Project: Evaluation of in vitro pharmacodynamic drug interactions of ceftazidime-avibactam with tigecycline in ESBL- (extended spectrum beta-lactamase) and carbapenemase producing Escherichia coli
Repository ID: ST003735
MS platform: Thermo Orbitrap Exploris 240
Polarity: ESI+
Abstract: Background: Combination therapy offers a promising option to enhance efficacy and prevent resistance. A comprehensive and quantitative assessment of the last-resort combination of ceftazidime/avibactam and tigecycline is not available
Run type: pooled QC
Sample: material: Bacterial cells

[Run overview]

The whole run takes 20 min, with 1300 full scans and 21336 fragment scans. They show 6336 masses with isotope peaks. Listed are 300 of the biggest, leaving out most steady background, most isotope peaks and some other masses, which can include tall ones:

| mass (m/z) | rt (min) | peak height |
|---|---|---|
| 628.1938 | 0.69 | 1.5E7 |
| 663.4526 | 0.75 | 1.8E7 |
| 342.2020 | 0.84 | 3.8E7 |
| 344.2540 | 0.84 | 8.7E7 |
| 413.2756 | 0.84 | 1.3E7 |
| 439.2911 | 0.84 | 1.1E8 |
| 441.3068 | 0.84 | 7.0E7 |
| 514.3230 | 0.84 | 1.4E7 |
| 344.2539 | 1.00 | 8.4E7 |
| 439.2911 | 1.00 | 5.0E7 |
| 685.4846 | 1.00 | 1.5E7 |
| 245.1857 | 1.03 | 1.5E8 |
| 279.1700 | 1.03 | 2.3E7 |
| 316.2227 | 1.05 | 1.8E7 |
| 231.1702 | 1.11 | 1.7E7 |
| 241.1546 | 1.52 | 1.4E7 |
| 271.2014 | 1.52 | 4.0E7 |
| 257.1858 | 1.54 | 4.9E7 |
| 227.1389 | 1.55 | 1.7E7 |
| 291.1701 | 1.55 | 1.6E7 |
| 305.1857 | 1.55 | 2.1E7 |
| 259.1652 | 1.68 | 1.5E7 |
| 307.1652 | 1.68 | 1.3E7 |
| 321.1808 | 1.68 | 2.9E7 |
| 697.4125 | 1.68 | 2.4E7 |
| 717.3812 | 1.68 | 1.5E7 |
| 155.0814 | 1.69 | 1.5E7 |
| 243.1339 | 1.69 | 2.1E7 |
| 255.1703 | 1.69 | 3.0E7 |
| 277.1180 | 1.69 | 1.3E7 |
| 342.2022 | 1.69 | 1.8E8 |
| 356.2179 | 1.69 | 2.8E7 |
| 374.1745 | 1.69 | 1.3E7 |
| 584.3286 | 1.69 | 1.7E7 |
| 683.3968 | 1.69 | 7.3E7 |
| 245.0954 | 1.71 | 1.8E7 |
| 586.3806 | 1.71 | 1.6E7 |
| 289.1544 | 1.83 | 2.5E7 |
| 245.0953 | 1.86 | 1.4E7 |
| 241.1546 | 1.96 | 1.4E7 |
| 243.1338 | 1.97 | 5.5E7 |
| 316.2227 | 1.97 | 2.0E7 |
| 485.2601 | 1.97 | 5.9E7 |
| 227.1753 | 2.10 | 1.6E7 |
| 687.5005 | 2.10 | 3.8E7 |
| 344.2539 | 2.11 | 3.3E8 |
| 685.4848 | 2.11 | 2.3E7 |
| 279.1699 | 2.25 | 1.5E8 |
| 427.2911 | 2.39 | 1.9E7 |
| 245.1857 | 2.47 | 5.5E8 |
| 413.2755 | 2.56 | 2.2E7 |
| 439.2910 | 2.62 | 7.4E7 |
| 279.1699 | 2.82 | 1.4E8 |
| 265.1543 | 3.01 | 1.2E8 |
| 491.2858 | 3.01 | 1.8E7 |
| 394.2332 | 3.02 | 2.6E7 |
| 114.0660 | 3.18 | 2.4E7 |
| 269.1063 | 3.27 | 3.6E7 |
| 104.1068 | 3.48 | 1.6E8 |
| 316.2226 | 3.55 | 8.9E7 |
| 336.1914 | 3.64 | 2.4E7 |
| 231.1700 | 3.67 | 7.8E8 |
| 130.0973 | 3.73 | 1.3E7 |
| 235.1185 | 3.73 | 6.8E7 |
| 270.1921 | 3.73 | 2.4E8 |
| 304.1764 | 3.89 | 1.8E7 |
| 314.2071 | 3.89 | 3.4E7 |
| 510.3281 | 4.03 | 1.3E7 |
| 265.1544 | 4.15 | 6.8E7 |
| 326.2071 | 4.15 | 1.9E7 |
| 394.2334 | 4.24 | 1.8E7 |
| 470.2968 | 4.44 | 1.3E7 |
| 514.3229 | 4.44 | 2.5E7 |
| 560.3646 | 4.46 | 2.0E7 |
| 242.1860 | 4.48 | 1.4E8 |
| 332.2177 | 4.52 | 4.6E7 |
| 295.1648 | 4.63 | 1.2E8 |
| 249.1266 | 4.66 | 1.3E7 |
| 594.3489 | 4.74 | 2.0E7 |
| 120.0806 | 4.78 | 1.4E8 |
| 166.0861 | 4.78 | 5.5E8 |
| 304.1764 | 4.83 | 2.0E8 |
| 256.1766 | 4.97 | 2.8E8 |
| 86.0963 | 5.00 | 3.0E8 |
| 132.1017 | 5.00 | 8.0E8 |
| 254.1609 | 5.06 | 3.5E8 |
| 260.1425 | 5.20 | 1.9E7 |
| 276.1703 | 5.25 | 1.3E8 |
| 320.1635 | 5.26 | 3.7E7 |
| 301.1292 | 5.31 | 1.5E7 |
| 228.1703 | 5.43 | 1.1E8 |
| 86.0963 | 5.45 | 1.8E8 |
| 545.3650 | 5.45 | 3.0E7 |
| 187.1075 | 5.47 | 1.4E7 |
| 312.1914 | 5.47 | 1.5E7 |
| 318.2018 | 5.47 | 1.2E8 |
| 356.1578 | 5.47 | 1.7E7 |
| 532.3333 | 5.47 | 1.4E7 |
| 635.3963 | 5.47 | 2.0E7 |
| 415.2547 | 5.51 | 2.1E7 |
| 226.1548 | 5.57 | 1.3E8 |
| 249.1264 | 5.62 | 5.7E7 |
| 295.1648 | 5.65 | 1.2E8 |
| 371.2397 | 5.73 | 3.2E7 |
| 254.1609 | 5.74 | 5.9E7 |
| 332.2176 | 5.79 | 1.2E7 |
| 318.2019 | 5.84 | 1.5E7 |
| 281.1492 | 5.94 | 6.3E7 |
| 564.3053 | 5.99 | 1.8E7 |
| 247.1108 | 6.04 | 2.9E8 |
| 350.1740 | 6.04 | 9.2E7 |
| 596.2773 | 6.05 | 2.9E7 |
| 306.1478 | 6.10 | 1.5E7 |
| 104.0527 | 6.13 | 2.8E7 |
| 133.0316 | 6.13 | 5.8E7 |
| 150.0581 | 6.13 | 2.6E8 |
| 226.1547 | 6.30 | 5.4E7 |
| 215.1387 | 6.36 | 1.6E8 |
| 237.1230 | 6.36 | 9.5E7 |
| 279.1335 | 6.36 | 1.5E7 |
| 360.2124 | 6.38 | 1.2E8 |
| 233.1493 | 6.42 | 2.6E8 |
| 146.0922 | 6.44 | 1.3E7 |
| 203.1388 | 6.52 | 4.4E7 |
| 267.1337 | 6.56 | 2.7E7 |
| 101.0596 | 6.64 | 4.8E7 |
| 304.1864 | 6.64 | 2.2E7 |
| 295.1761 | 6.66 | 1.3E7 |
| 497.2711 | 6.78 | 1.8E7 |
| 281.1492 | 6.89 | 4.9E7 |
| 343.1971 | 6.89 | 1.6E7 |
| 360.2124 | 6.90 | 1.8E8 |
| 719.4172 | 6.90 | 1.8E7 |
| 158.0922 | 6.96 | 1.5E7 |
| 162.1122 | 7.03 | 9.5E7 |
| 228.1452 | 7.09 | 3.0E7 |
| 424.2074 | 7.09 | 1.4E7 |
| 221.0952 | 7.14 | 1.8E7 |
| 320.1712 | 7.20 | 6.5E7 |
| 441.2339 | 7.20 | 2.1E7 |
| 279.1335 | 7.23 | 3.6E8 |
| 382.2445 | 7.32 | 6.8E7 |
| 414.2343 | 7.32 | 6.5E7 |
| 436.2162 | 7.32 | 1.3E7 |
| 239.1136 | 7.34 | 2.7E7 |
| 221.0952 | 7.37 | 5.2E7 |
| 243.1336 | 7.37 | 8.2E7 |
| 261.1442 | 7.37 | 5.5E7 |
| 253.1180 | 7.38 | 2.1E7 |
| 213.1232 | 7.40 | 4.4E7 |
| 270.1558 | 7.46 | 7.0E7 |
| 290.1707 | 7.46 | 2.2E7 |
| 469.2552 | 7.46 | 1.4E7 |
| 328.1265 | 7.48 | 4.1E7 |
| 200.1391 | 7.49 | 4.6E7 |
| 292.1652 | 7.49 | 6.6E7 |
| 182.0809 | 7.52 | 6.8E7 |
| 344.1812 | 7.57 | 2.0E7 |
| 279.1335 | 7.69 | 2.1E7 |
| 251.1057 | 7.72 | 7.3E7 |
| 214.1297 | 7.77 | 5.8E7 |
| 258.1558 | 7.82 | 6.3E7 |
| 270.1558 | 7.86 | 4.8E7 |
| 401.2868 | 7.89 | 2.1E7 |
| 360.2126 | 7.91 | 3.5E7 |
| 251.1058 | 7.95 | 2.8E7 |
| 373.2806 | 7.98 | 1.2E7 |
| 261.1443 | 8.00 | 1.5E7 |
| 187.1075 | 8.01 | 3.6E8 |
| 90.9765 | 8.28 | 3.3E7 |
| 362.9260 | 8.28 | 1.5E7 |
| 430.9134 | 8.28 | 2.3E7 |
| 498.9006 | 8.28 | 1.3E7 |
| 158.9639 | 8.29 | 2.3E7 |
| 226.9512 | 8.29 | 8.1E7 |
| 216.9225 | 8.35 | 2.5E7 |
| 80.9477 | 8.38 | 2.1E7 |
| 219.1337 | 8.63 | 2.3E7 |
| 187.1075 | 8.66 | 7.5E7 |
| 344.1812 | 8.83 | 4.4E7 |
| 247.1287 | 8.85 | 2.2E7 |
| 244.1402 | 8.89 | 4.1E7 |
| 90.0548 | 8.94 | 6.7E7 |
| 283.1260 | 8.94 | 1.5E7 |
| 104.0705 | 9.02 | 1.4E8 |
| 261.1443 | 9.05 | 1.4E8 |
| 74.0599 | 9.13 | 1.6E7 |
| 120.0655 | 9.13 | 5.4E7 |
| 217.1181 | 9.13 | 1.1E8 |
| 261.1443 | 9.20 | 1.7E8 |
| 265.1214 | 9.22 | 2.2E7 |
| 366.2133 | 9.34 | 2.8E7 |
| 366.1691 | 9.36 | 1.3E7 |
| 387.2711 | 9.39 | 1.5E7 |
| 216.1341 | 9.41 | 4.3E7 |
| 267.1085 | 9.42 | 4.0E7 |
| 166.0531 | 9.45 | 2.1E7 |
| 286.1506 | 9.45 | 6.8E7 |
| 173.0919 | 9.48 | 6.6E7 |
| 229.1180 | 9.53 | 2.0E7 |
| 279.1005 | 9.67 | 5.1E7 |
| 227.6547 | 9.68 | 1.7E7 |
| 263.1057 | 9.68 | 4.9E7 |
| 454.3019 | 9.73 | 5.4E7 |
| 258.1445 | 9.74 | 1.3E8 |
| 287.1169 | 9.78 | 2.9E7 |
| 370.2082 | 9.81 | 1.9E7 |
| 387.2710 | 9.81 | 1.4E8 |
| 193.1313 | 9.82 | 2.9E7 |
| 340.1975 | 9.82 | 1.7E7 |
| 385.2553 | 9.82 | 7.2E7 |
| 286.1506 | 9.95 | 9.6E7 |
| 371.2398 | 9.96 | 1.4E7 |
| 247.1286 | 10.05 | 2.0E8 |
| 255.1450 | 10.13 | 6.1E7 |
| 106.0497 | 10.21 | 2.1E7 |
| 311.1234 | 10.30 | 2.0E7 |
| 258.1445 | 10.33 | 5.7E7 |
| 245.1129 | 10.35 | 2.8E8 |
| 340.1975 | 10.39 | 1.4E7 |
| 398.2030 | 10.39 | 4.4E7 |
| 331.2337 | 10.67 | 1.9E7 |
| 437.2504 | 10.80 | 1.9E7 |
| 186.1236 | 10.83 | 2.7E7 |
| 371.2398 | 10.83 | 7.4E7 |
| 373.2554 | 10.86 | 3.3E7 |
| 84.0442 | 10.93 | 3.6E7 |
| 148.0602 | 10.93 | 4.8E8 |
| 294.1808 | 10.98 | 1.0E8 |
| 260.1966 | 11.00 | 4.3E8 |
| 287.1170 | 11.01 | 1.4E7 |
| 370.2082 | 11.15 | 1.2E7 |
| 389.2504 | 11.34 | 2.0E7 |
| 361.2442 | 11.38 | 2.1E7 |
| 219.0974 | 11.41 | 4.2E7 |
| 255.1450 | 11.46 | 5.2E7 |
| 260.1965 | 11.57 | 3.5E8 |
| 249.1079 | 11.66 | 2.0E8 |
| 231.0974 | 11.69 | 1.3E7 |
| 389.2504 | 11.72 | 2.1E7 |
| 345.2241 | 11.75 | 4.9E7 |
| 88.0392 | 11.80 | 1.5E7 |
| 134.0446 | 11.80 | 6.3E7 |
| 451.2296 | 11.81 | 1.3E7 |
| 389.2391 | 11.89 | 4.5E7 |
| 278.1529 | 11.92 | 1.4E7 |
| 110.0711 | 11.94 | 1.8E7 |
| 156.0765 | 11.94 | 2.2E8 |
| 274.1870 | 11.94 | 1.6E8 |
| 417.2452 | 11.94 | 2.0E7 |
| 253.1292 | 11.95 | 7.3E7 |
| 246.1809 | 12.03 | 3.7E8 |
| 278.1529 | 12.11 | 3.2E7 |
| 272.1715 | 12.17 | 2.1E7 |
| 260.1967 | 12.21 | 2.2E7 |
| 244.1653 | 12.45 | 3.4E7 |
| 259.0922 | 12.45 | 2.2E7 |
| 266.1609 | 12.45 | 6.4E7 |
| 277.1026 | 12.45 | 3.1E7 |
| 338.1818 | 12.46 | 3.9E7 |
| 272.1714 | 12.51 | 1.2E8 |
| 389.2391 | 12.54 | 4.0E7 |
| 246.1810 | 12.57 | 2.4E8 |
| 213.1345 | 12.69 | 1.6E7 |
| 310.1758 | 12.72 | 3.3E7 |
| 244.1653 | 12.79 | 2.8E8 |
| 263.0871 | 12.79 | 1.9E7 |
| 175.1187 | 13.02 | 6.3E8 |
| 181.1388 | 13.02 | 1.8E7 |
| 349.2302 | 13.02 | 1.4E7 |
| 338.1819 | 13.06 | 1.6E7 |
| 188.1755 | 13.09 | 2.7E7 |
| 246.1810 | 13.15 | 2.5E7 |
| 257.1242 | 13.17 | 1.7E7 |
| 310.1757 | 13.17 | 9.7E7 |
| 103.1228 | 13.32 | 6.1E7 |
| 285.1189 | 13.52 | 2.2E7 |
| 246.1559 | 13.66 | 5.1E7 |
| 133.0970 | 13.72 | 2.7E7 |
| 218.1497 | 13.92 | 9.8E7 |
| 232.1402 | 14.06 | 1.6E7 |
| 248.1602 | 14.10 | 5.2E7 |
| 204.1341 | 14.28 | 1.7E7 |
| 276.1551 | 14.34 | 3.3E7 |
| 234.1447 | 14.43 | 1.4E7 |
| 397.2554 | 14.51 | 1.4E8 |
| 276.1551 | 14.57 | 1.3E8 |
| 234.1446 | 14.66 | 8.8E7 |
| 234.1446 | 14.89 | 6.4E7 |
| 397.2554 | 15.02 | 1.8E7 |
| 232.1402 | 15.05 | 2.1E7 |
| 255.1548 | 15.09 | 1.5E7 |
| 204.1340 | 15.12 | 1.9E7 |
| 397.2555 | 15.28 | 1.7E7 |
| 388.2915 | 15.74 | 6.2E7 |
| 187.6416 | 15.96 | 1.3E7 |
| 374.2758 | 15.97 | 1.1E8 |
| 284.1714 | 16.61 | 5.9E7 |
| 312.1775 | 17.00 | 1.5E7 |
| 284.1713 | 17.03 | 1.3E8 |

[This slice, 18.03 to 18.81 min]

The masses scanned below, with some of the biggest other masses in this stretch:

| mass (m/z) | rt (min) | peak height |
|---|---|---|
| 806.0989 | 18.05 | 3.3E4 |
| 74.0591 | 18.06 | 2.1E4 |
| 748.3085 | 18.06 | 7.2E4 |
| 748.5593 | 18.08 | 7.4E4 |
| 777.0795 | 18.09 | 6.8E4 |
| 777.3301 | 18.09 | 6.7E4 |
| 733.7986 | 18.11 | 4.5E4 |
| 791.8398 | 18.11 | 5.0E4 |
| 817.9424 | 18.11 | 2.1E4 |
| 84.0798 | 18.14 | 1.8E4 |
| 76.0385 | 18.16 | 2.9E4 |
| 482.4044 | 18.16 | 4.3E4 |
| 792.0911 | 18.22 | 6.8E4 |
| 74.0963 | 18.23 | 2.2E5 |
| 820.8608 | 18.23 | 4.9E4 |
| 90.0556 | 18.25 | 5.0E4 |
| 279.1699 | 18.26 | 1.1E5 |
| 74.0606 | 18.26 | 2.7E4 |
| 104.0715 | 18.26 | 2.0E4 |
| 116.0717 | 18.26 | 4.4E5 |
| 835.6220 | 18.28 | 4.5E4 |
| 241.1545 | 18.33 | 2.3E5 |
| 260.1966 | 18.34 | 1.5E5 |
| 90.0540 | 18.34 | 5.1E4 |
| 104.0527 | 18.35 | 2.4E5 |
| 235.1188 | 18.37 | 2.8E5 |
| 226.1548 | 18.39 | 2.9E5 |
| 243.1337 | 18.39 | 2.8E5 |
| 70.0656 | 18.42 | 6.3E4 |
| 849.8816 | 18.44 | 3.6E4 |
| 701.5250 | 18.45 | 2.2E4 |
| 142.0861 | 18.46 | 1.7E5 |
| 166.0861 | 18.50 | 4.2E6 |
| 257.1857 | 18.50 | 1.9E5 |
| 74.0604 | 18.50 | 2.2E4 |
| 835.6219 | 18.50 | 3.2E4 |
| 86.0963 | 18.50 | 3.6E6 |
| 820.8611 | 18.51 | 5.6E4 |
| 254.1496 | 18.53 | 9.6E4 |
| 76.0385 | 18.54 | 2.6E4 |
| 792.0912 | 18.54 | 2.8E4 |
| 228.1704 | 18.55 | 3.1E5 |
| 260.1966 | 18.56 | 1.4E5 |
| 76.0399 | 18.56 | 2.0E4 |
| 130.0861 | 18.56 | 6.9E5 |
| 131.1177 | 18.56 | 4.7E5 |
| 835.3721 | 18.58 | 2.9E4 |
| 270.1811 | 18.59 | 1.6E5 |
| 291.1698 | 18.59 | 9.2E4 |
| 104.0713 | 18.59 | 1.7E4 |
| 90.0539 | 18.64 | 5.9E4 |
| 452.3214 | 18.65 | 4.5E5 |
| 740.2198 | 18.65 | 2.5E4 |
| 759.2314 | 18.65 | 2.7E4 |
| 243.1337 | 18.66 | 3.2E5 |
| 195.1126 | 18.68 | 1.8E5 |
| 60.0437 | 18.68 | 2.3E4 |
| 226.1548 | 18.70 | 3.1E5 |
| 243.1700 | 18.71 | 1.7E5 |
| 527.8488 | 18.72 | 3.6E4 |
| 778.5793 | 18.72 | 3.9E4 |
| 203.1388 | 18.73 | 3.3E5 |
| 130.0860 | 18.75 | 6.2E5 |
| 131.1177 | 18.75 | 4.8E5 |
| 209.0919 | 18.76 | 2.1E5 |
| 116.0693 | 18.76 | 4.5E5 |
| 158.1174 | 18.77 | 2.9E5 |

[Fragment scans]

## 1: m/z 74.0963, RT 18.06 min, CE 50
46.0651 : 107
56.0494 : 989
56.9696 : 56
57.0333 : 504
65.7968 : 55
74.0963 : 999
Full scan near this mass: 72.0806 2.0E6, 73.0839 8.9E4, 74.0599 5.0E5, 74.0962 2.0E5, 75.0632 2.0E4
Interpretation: Tentative composition C4H12N+. The spectrum may be mixed.

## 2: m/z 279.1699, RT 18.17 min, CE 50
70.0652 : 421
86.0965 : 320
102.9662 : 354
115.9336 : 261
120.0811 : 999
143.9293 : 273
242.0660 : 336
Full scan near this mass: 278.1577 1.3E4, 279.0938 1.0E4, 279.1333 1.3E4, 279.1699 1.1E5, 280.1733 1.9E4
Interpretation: C15H23N2O3+; most likely C15H22N2O3 as [M+H]+. No structure assigned. Class: Carboxylic acids and derivatives.
Peak formulas, by exact mass:
  70.0652 = C4H8N+
  86.0965 = C5H12N+ (C10H11NO3 lost)
  120.0811 = C8H10N+ (C7H13NO3 lost)

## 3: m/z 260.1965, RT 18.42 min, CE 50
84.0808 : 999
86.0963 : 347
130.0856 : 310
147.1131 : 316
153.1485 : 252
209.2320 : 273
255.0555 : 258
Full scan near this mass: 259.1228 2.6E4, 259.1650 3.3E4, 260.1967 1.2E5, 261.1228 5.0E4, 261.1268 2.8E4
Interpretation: C12H26N3O3+; most likely C12H25N3O3 as [M+H]+. No structure assigned. Class: Carboxylic acids and derivatives.
Peak formulas, by exact mass:
  84.0808 = C5H10N+ (C7H16N2O3 lost)
  86.0963 = C5H12N+ (C7H14N2O3 lost)
  130.0856 = C6H12NO2+ (C6H14N2O lost)
  147.1131 = C6H15N2O2+ (C6H11NO lost)

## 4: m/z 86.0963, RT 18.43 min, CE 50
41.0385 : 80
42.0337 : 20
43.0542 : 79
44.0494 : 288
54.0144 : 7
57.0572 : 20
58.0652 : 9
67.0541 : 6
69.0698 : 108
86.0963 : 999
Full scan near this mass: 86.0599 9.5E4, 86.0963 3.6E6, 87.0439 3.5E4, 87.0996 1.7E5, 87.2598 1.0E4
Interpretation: Composition C5H12N+; not identified further.
Peak formulas, by exact mass:
  41.0385 = C3H5+ (C2H7N lost)
  42.0337 = C2H4N+ (C3H8 lost)
  43.0542 = C3H7+ (C2H5N lost)
  44.0494 = C2H6N+ (C3H6 lost)
  69.0698 = C5H9+ (NH3 lost)
  86.0963 = C5H12N+ precursor

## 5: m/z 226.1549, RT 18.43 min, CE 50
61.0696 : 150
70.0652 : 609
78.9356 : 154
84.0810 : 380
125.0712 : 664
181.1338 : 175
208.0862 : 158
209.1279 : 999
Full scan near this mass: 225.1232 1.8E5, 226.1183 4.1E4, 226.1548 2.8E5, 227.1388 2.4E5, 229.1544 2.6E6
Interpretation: C11H20N3O2+; most likely C11H19N3O2 as [M+H]+. No structure assigned. Class: Carboxylic acids and derivatives.
Peak formulas, by exact mass:
  70.0652 = C4H8N+ (C7H12N2O2 lost)
  84.0810 = C5H10N+ (C6H10N2O2 lost)
  125.0712 = C6H9N2O+ (C5H11NO lost)
  181.1338 = C10H17N2O+ (CH3NO lost)
  209.1279 = C11H17N2O2+ (NH3 lost)

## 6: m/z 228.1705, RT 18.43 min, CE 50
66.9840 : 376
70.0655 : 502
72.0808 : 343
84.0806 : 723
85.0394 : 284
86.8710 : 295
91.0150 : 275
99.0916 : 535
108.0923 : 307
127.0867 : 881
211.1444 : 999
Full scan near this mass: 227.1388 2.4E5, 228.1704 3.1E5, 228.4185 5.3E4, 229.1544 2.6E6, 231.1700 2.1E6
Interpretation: C11H22N3O2+; most likely C11H21N3O2 as [M+H]+. No structure assigned.
Peak formulas, by exact mass:
  70.0655 = C4H8N+ (C7H14N2O2 lost)
  72.0808 = C4H10N+ (C7H12N2O2 lost)
  84.0806 = C5H10N+ (C6H12N2O2 lost)
  85.0394 = C3H5N2O+ (C8H17NO lost)
  99.0916 = C5H11N2+ (C6H11NO2 lost)
  127.0867 = C6H11N2O+ (C5H11NO lost)
  211.1444 = C11H19N2O2+ (NH3 lost)

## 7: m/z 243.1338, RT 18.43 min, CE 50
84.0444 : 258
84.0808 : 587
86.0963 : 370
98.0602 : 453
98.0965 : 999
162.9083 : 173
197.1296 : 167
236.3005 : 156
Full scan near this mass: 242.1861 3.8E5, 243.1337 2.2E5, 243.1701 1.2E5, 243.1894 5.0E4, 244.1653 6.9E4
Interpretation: Composition C11H19N2O4+; not identified further.
Peak formulas, by exact mass:
  84.0444 = C4H6NO+ (C7H13NO3 lost)
  84.0808 = C5H10N+ (C6H9NO4 lost)
  86.0963 = C5H12N+ (C6H7NO4 lost)
  98.0602 = C5H8NO+ (C6H11NO3 lost)
  98.0965 = C6H12N+ (C5H7NO4 lost)

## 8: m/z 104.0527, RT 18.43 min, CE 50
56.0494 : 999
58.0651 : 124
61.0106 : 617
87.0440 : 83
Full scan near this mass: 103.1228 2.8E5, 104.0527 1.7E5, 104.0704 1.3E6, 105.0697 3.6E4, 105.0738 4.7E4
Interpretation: C4H10NS+; most likely C4H9NS as [M+H]+. No structure assigned.
Peak formulas, by exact mass:
  56.0494 = C3H6N+ (CH4S lost)
  58.0651 = C3H8N+ (CH2S lost)
  61.0106 = C2H5S+ (C2H5N lost)
Ranked candidates for C4H9NS [M+H]+:
  CSCCC=N (in silico) 0.17
  1-(methylsulfanylmethyl)aziridine, CSCN1CC1 0.10
  N-(methylsulfanylmethyl)ethenamine, C=CNCSC 0.05
  something else 0.68

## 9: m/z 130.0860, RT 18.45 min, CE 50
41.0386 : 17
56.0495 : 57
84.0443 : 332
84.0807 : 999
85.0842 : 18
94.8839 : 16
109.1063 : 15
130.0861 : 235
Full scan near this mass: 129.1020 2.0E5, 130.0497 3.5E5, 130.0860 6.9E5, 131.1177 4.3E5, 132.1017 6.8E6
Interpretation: Composition C6H12NO2+; not identified further. Class: Carboxylic acids and derivatives.
Peak formulas, by exact mass:
  56.0495 = C3H6N+ (C3H6O2 lost)
  84.0443 = C4H6NO+ (C2H6O lost)
  84.0807 = C5H10N+ (CH2O2 lost)
  130.0861 = C6H12NO2+ precursor

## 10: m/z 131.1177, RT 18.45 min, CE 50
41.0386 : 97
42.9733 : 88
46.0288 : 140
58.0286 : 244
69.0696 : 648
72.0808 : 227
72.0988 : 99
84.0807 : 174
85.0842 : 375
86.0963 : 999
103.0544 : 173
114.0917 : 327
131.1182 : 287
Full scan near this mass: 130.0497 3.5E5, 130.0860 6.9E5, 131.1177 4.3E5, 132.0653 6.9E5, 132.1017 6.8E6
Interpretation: C6H15N2O+; most likely C6H14N2O as [M+H]+. No structure assigned.
Peak formulas, by exact mass:
  41.0386 = C3H5+ (C3H10N2O lost)
  46.0288 = CH4NO+ (C5H11N lost)
  58.0286 = C2H4NO+ (C4H11N lost)
  69.0696 = C5H9+ (CH6N2O lost)
  72.0808 = C4H10N+ (C2H5NO lost)
  84.0807 = C5H10N+ (CH5NO lost)
  86.0963 = C5H12N+ (CH3NO lost)
  114.0917 = C6H12NO+ (NH3 lost)
  131.1182 = C6H15N2O+ precursor
Ranked candidates for C6H14N2O [M+H]+:
  N-(5-aminopentyl)formamide, NCCCCCNC=O 0.45
  something else 0.55

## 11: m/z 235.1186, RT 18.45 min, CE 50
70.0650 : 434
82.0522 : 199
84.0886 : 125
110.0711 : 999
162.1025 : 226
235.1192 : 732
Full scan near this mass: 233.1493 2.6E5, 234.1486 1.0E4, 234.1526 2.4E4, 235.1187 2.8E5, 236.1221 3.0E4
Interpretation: Composition C11H15N4O2+; not identified further. Class: Carboxylic acids and derivatives.
Peak formulas, by exact mass:
  70.0650 = C4H8N+ (C7H7N3O2 lost)
  110.0711 = C5H8N3+ (C6H7NO2 lost)
  162.1025 = C9H12N3+ (C2H3NO2 lost)
  235.1192 = C11H15N4O2+ precursor

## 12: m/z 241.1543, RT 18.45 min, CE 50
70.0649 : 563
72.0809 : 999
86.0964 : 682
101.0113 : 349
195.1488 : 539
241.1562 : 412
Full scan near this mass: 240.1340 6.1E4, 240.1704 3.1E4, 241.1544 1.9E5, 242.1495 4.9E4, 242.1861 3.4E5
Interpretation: Composition C12H21N2O3+; not identified further.
Peak formulas, by exact mass:
  70.0649 = C4H8N+ (C8H13NO3 lost)
  72.0809 = C4H10N+ (C8H11NO3 lost)
  86.0964 = C5H12N+ (C7H9NO3 lost)
  195.1488 = C11H19N2O+ (CH2O2 lost)
  241.1562 = C12H21N2O3+ precursor

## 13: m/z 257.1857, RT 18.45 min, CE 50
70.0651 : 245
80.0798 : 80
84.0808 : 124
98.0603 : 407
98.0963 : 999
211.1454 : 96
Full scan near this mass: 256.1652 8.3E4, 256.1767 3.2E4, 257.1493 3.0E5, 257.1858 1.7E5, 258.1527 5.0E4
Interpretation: Composition C13H25N2O3+; not identified further.
Peak formulas, by exact mass:
  70.0651 = C4H8N+ (C9H17NO3 lost)
  84.0808 = C5H10N+ (C8H15NO3 lost)
  98.0603 = C5H8NO+ (C8H17NO2 lost)
  98.0963 = C6H12N+ (C7H13NO3 lost)

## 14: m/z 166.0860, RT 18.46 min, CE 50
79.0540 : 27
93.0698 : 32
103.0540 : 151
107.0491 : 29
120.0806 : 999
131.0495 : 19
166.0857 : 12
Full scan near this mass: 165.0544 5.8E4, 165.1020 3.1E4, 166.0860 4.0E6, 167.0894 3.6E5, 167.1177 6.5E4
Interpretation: Level 2: Phenylalanine | C9H11NO2 | [M+H]+ | NC(Cc1ccccc1)C(=O)O. Compound class: Organic acids and derivatives / Carboxylic acids and derivatives.
Peak formulas, by exact mass:
  79.0540 = C6H7+ (C3H5NO2 lost)
  93.0698 = C7H9+ (C2H3NO2 lost)
  103.0540 = C8H7+ (CH5NO2 lost)
  107.0491 = C7H7O+ (C2H5NO lost)
  120.0806 = C8H10N+ (CH2O2 lost)
  131.0495 = C9H7O+ (H2O + NH3 lost)
  166.0857 = C9H12NO2+ precursor

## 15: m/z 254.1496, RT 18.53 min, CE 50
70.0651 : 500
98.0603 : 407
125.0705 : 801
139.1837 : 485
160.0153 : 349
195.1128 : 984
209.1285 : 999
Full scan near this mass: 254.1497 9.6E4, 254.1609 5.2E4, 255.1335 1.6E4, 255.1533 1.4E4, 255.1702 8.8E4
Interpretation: Tentative composition C12H20N3O3+.
Peak formulas, by exact mass:
  70.0651 = C4H8N+ (C8H12N2O3 lost)
  98.0603 = C5H8NO+ (C7H12N2O2 lost)
  125.0705 = C6H9N2O+ (C6H11NO2 lost)
  195.1128 = C10H15N2O2+ (C2H5NO lost)
  209.1285 = C11H17N2O2+ (CH3NO lost)

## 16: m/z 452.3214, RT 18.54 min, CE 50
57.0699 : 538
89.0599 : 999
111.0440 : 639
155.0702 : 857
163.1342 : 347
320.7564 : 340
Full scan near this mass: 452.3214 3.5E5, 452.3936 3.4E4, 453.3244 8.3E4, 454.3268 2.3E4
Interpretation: Bis[2-(2-butoxyethoxy)ethyl] hexandioate, CCCCOCCOCCOC(=O)CCCCC(=O)OCCOCCOCCCC or a close isomer (C22H42O8, [M+NH4]+).
Peak formulas, by exact mass:
  57.0699 = C4H9+
  89.0599 = C4H9O2+
  111.0440 = C6H7O2+
  155.0702 = C8H11O3+
Ranked candidates for C22H42O8 [M+NH4]+:
  Bis[2-(2-butoxyethoxy)ethyl] hexandioate, CCCCOCCOCCOC(=O)CCCCC(=O)OCCOCCOCCCC 0.45
  something else 0.55

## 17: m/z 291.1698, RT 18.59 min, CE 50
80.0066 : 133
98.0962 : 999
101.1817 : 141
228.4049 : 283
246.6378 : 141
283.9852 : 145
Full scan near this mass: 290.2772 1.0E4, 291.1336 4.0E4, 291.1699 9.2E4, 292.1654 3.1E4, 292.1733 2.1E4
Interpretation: C16H23N2O3+; most likely C16H22N2O3 as [M+H]+. No structure assigned.
Peak formulas, by exact mass:
  98.0962 = C6H12N+ (C10H11NO3 lost)
Ranked candidates for C16H22N2O3 [M+H]+:
  ethyl piperidinoacetylaminobenzoate, CCOC(=O)c1ccc(NC(=O)CN2CCCCC2)cc1 0.49
  something else 0.51

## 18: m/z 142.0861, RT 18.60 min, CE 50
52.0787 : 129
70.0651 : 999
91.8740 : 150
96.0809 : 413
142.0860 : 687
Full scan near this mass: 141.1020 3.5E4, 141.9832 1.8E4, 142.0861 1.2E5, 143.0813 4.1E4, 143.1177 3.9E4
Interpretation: Composition C7H12NO2+; not identified further.
Peak formulas, by exact mass:
  70.0651 = C4H8N+ (C3H4O2 lost)
  96.0809 = C6H10N+ (CH2O2 lost)
  142.0860 = C7H12NO2+ precursor

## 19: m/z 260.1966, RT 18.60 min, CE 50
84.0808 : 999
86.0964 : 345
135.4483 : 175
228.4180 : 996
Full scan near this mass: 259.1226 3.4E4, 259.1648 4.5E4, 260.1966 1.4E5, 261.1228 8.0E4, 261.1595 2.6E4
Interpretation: Composition C12H26N3O3+; not identified further. Class: Carboxylic acids and derivatives.
Peak formulas, by exact mass:
  84.0808 = C5H10N+ (C7H16N2O3 lost)
  86.0964 = C5H12N+ (C7H14N2O3 lost)

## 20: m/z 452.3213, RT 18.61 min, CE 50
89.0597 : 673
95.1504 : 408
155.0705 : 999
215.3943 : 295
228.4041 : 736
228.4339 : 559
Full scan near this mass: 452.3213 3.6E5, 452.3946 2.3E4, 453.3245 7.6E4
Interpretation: Composition C22H46NO8+; not identified further. A better scan would help confirm this. Much of the strong signal is not assigned to this ion.

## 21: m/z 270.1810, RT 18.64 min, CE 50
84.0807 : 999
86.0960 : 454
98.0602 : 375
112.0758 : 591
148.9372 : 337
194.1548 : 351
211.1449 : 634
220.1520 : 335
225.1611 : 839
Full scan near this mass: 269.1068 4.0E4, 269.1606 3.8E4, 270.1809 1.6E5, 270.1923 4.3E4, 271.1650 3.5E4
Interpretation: Composition C13H24N3O3+; not identified further. Class: Carboxylic acids and derivatives.
Peak formulas, by exact mass:
  84.0807 = C5H10N+ (C8H14N2O3 lost)
  86.0960 = C5H12N+ (C8H12N2O3 lost)
  98.0602 = C5H8NO+ (C8H16N2O2 lost)
  112.0758 = C6H10NO+ (C7H14N2O2 lost)
  194.1548 = C12H20NO+ (CH4N2O2 lost)

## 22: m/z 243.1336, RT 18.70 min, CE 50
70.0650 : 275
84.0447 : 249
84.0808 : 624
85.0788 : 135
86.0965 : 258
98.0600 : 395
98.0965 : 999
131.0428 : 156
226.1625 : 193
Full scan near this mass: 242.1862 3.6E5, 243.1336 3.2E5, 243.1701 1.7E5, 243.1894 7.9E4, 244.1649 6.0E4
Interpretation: Composition C11H19N2O4+; not identified further.
Peak formulas, by exact mass:
  70.0650 = C4H8N+ (C7H11NO4 lost)
  84.0447 = C4H6NO+ (C7H13NO3 lost)
  84.0808 = C5H10N+ (C6H9NO4 lost)
  86.0965 = C5H12N+ (C6H7NO4 lost)
  98.0600 = C5H8NO+ (C6H11NO3 lost)
  98.0965 = C6H12N+ (C5H7NO4 lost)

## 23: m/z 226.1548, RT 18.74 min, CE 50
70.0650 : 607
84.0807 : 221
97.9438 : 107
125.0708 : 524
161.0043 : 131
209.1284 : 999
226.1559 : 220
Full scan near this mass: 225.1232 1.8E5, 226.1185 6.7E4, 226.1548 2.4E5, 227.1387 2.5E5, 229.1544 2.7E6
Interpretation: C11H20N3O2+; most likely C11H19N3O2 as [M+H]+. No structure assigned. Class: Carboxylic acids and derivatives.
Peak formulas, by exact mass:
  70.0650 = C4H8N+ (C7H12N2O2 lost)
  84.0807 = C5H10N+ (C6H10N2O2 lost)
  125.0708 = C6H9N2O+ (C5H11NO lost)
  209.1284 = C11H17N2O2+ (NH3 lost)
  226.1559 = C11H20N3O2+ precursor

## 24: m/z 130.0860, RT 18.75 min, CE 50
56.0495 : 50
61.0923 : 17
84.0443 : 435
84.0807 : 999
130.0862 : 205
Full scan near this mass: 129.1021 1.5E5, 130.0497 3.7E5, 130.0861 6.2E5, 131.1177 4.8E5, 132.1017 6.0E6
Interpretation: C6H12NO2+; most likely C6H11NO2 as [M+H]+. No structure assigned. Class: Carboxylic acids and derivatives.
Peak formulas, by exact mass:
  56.0495 = C3H6N+ (C3H6O2 lost)
  84.0443 = C4H6NO+ (C2H6O lost)
  84.0807 = C5H10N+ (CH2O2 lost)
  130.0862 = C6H12NO2+ precursor
Ranked candidates for C6H11NO2 [M+H]+:
  Pipecolic acid, O=C(O)C1CCCCN1 0.35
  something else 0.65

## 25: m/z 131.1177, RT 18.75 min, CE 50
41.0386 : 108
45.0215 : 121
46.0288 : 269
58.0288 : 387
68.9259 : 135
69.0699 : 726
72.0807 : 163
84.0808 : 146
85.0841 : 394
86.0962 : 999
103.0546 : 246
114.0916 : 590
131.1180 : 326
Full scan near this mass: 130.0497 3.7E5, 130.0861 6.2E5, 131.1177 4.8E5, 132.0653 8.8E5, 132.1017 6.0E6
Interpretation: C6H15N2O+; most likely C6H14N2O as [M+H]+. No structure assigned. Class: Carboxylic acids and derivatives.
Peak formulas, by exact mass:
  41.0386 = C3H5+ (C3H10N2O lost)
  46.0288 = CH4NO+ (C5H11N lost)
  58.0288 = C2H4NO+ (C4H11N lost)
  69.0699 = C5H9+ (CH6N2O lost)
  72.0807 = C4H10N+ (C2H5NO lost)
  84.0808 = C5H10N+ (CH5NO lost)
  86.0962 = C5H12N+ (CH3NO lost)
  114.0916 = C6H12NO+ (NH3 lost)
  131.1180 = C6H15N2O+ precursor
Ranked candidates for C6H14N2O [M+H]+:
  N-(5-aminopentyl)formamide, NCCCCCNC=O 0.45
  something else 0.55

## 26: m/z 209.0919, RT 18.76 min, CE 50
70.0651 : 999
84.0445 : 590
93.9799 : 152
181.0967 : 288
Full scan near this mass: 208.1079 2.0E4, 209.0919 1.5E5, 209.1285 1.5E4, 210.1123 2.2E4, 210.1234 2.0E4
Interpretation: Composition C10H13N2O3+; not identified further. Class: Carboxylic acids and derivatives.
Peak formulas, by exact mass:
  70.0651 = C4H8N+ (C6H5NO3 lost)
  84.0445 = C4H6NO+ (C6H7NO2 lost)
  181.0967 = C9H13N2O2+ (CO lost)
Ranked candidates:
  1,7-diazatricyclo[7.3.0.03,7]dodecane-2,6,8-trione, O=C1C2CCC(=O)N2C(=O)C2CCCN12 as [M+H]+ 0.21
  Cyclo(Pro-Glu), O=C(O)CCC1NC(=O)C2CCCN2C1=O as [M+H-H2O]+ 0.10
  PyroGlu-Pro, O=C1CCC(C(=O)N2CCCC2C(=O)O)N1 as [M+H-H2O]+ 0.06
  something else 0.63

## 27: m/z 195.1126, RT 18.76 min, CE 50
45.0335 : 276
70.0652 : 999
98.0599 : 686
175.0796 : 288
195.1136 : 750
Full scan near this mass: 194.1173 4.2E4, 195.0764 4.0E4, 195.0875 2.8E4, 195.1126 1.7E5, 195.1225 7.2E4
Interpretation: Composition C10H15N2O2+; not identified further.
Peak formulas, by exact mass:
  45.0335 = C2H5O+ (C8H10N2O lost)
  70.0652 = C4H8N+ (C6H7NO2 lost)
  98.0599 = C5H8NO+ (C5H7NO lost)
  195.1136 = C10H15N2O2+ precursor

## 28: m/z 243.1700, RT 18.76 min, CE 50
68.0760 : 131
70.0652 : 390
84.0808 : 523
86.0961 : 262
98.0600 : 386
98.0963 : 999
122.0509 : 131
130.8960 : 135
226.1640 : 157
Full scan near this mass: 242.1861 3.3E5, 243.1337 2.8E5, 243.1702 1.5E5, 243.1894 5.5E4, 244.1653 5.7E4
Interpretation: Composition C12H23N2O3+; not identified further.
Peak formulas, by exact mass:
  70.0652 = C4H8N+ (C8H15NO3 lost)
  84.0808 = C5H10N+ (C7H13NO3 lost)
  86.0961 = C5H12N+ (C7H11NO3 lost)
  98.0600 = C5H8NO+ (C7H15NO2 lost)
  98.0963 = C6H12N+ (C6H11NO3 lost)

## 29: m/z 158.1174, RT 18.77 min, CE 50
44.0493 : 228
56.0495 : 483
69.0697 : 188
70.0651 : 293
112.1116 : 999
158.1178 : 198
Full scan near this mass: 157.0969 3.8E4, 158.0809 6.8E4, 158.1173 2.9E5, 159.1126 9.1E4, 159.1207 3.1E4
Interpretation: C8H16NO2+; most likely C8H15NO2 as [M+H]+. No structure assigned. Class: Carboxylic acids and derivatives.
Peak formulas, by exact mass:
  44.0493 = C2H6N+ (C6H10O2 lost)
  56.0495 = C3H6N+ (C5H10O2 lost)
  69.0697 = C5H9+ (C3H7NO2 lost)
  70.0651 = C4H8N+ (C4H8O2 lost)
  112.1116 = C7H14N+ (CH2O2 lost)
  158.1178 = C8H16NO2+ precursor
Ranked candidates for C8H15NO2 [M+H]+:
  2-(ethenylamino)-4-methylpentanoic acid, C=CNC(CC(C)C)C(=O)O 0.19
  2-methyl-4-(2-methylpropyl)-1,3-oxazolidin-5-one, CC(C)CC1NC(C)OC1=O 0.09
  2-(pentylideneamino)propanoic acid, CCCCC=NC(C)C(=O)O 0.06
  C=CNC(C(=O)O)C(C)CC (in silico) 0.05
  something else 0.61

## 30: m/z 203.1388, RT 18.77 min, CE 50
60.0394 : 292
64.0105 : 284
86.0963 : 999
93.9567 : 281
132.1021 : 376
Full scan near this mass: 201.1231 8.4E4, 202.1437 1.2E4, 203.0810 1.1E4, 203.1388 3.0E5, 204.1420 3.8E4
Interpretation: C9H19N2O3+; most likely C9H18N2O3 as [M+H]+. No structure assigned. Class: Carboxylic acids and derivatives.
Peak formulas, by exact mass:
  86.0963 = C5H12N+ (C4H7NO3 lost)
  132.1021 = C6H14NO2+ (C3H5NO lost)

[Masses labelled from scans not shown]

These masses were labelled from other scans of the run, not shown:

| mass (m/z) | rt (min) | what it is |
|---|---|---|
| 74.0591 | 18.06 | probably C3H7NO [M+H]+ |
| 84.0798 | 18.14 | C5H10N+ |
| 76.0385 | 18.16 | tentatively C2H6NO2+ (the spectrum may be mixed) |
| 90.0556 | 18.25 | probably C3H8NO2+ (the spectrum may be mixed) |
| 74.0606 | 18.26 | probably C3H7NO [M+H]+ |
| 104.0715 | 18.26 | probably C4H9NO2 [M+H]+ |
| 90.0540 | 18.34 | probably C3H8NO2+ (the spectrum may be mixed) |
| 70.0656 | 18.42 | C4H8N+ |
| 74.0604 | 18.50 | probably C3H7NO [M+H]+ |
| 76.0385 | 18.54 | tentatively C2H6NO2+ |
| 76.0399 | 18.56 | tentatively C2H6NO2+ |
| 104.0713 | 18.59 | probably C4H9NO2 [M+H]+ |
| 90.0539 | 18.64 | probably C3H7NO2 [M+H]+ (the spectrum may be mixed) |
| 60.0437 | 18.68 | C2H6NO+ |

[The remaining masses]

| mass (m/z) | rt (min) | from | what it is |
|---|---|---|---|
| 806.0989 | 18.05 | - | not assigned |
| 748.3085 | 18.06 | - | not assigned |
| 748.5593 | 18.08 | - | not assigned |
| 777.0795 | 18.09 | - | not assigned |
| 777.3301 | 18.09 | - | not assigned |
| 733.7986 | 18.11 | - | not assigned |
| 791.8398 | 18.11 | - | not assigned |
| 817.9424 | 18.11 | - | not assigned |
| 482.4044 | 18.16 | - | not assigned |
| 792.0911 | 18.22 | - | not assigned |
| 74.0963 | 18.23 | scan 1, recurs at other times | tentatively C4H12N+ (the spectrum may be mixed) (perhaps background, or a peak's tail) |
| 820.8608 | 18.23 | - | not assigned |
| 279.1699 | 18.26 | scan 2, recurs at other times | probably C15H22N2O3 [M+H]+ (perhaps background, or a peak's tail) |
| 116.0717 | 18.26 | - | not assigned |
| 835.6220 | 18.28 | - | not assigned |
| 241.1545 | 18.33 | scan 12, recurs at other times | C12H21N2O3+ (perhaps background, or a peak's tail) |
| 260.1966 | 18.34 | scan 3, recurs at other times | probably C12H25N3O3 [M+H]+ (perhaps background, or a peak's tail) |
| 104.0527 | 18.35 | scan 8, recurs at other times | probably C4H9NS [M+H]+ (perhaps background, or a peak's tail) |
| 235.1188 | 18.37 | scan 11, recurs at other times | C11H15N4O2+ (perhaps background, or a peak's tail) |
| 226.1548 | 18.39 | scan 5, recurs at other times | probably C11H19N3O2 [M+H]+ (perhaps background, or a peak's tail) |
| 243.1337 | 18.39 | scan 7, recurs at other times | C11H19N2O4+ (perhaps background, or a peak's tail) |
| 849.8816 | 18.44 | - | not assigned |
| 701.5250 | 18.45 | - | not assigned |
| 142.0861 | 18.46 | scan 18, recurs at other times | C7H12NO2+ (perhaps background, or a peak's tail) |
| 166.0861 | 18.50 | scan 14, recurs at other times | putatively Phenylalanine, C9H11NO2 [M+H]+ (perhaps background, or a peak's tail) |
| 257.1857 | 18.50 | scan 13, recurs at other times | C13H25N2O3+ (perhaps background, or a peak's tail) |
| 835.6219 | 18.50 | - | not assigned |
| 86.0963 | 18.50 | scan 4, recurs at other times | C5H12N+ (perhaps background, or a peak's tail) |
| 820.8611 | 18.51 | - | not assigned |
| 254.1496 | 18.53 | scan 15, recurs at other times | tentatively C12H20N3O3+ (perhaps background, or a peak's tail) |
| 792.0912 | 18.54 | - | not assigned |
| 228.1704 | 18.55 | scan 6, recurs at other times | probably C11H21N3O2 [M+H]+ (perhaps background, or a peak's tail) |
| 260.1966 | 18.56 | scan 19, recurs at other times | C12H26N3O3+ (perhaps background, or a peak's tail) |
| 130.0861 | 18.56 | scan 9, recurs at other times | C6H12NO2+ (perhaps background, or a peak's tail) |
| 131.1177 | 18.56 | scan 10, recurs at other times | probably C6H14N2O [M+H]+ (perhaps background, or a peak's tail) |
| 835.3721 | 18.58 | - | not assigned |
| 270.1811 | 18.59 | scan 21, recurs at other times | C13H24N3O3+ (perhaps background, or a peak's tail) |
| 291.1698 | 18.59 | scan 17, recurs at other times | probably C16H22N2O3 [M+H]+ (perhaps background, or a peak's tail) |
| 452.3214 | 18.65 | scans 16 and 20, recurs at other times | Bis[2-(2-butoxyethoxy)ethyl] hexandioate or an isomer, C22H42O8 [M+NH4]+, usually a lab contaminant (perhaps background, or a peak's tail) |
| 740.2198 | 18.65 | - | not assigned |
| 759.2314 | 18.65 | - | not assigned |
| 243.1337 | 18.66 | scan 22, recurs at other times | C11H19N2O4+ (perhaps background, or a peak's tail) |
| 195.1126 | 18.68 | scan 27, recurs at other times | C10H15N2O2+ (perhaps background, or a peak's tail) |
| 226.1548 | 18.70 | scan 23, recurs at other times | probably C11H19N3O2 [M+H]+ (perhaps background, or a peak's tail) |
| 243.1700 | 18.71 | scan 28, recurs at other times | C12H23N2O3+ (perhaps background, or a peak's tail) |
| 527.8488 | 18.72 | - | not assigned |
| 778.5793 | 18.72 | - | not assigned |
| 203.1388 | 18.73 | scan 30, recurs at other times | probably C9H18N2O3 [M+H]+ (perhaps background, or a peak's tail) |
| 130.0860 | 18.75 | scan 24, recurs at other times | probably C6H11NO2 [M+H]+ (perhaps background, or a peak's tail) |
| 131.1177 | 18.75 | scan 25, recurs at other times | probably C6H14N2O [M+H]+ (perhaps background, or a peak's tail) |
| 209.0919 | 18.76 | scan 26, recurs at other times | C10H13N2O3+ (perhaps background, or a peak's tail) |
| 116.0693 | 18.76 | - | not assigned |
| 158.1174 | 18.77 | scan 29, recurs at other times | probably C8H15NO2 [M+H]+ (perhaps background, or a peak's tail) |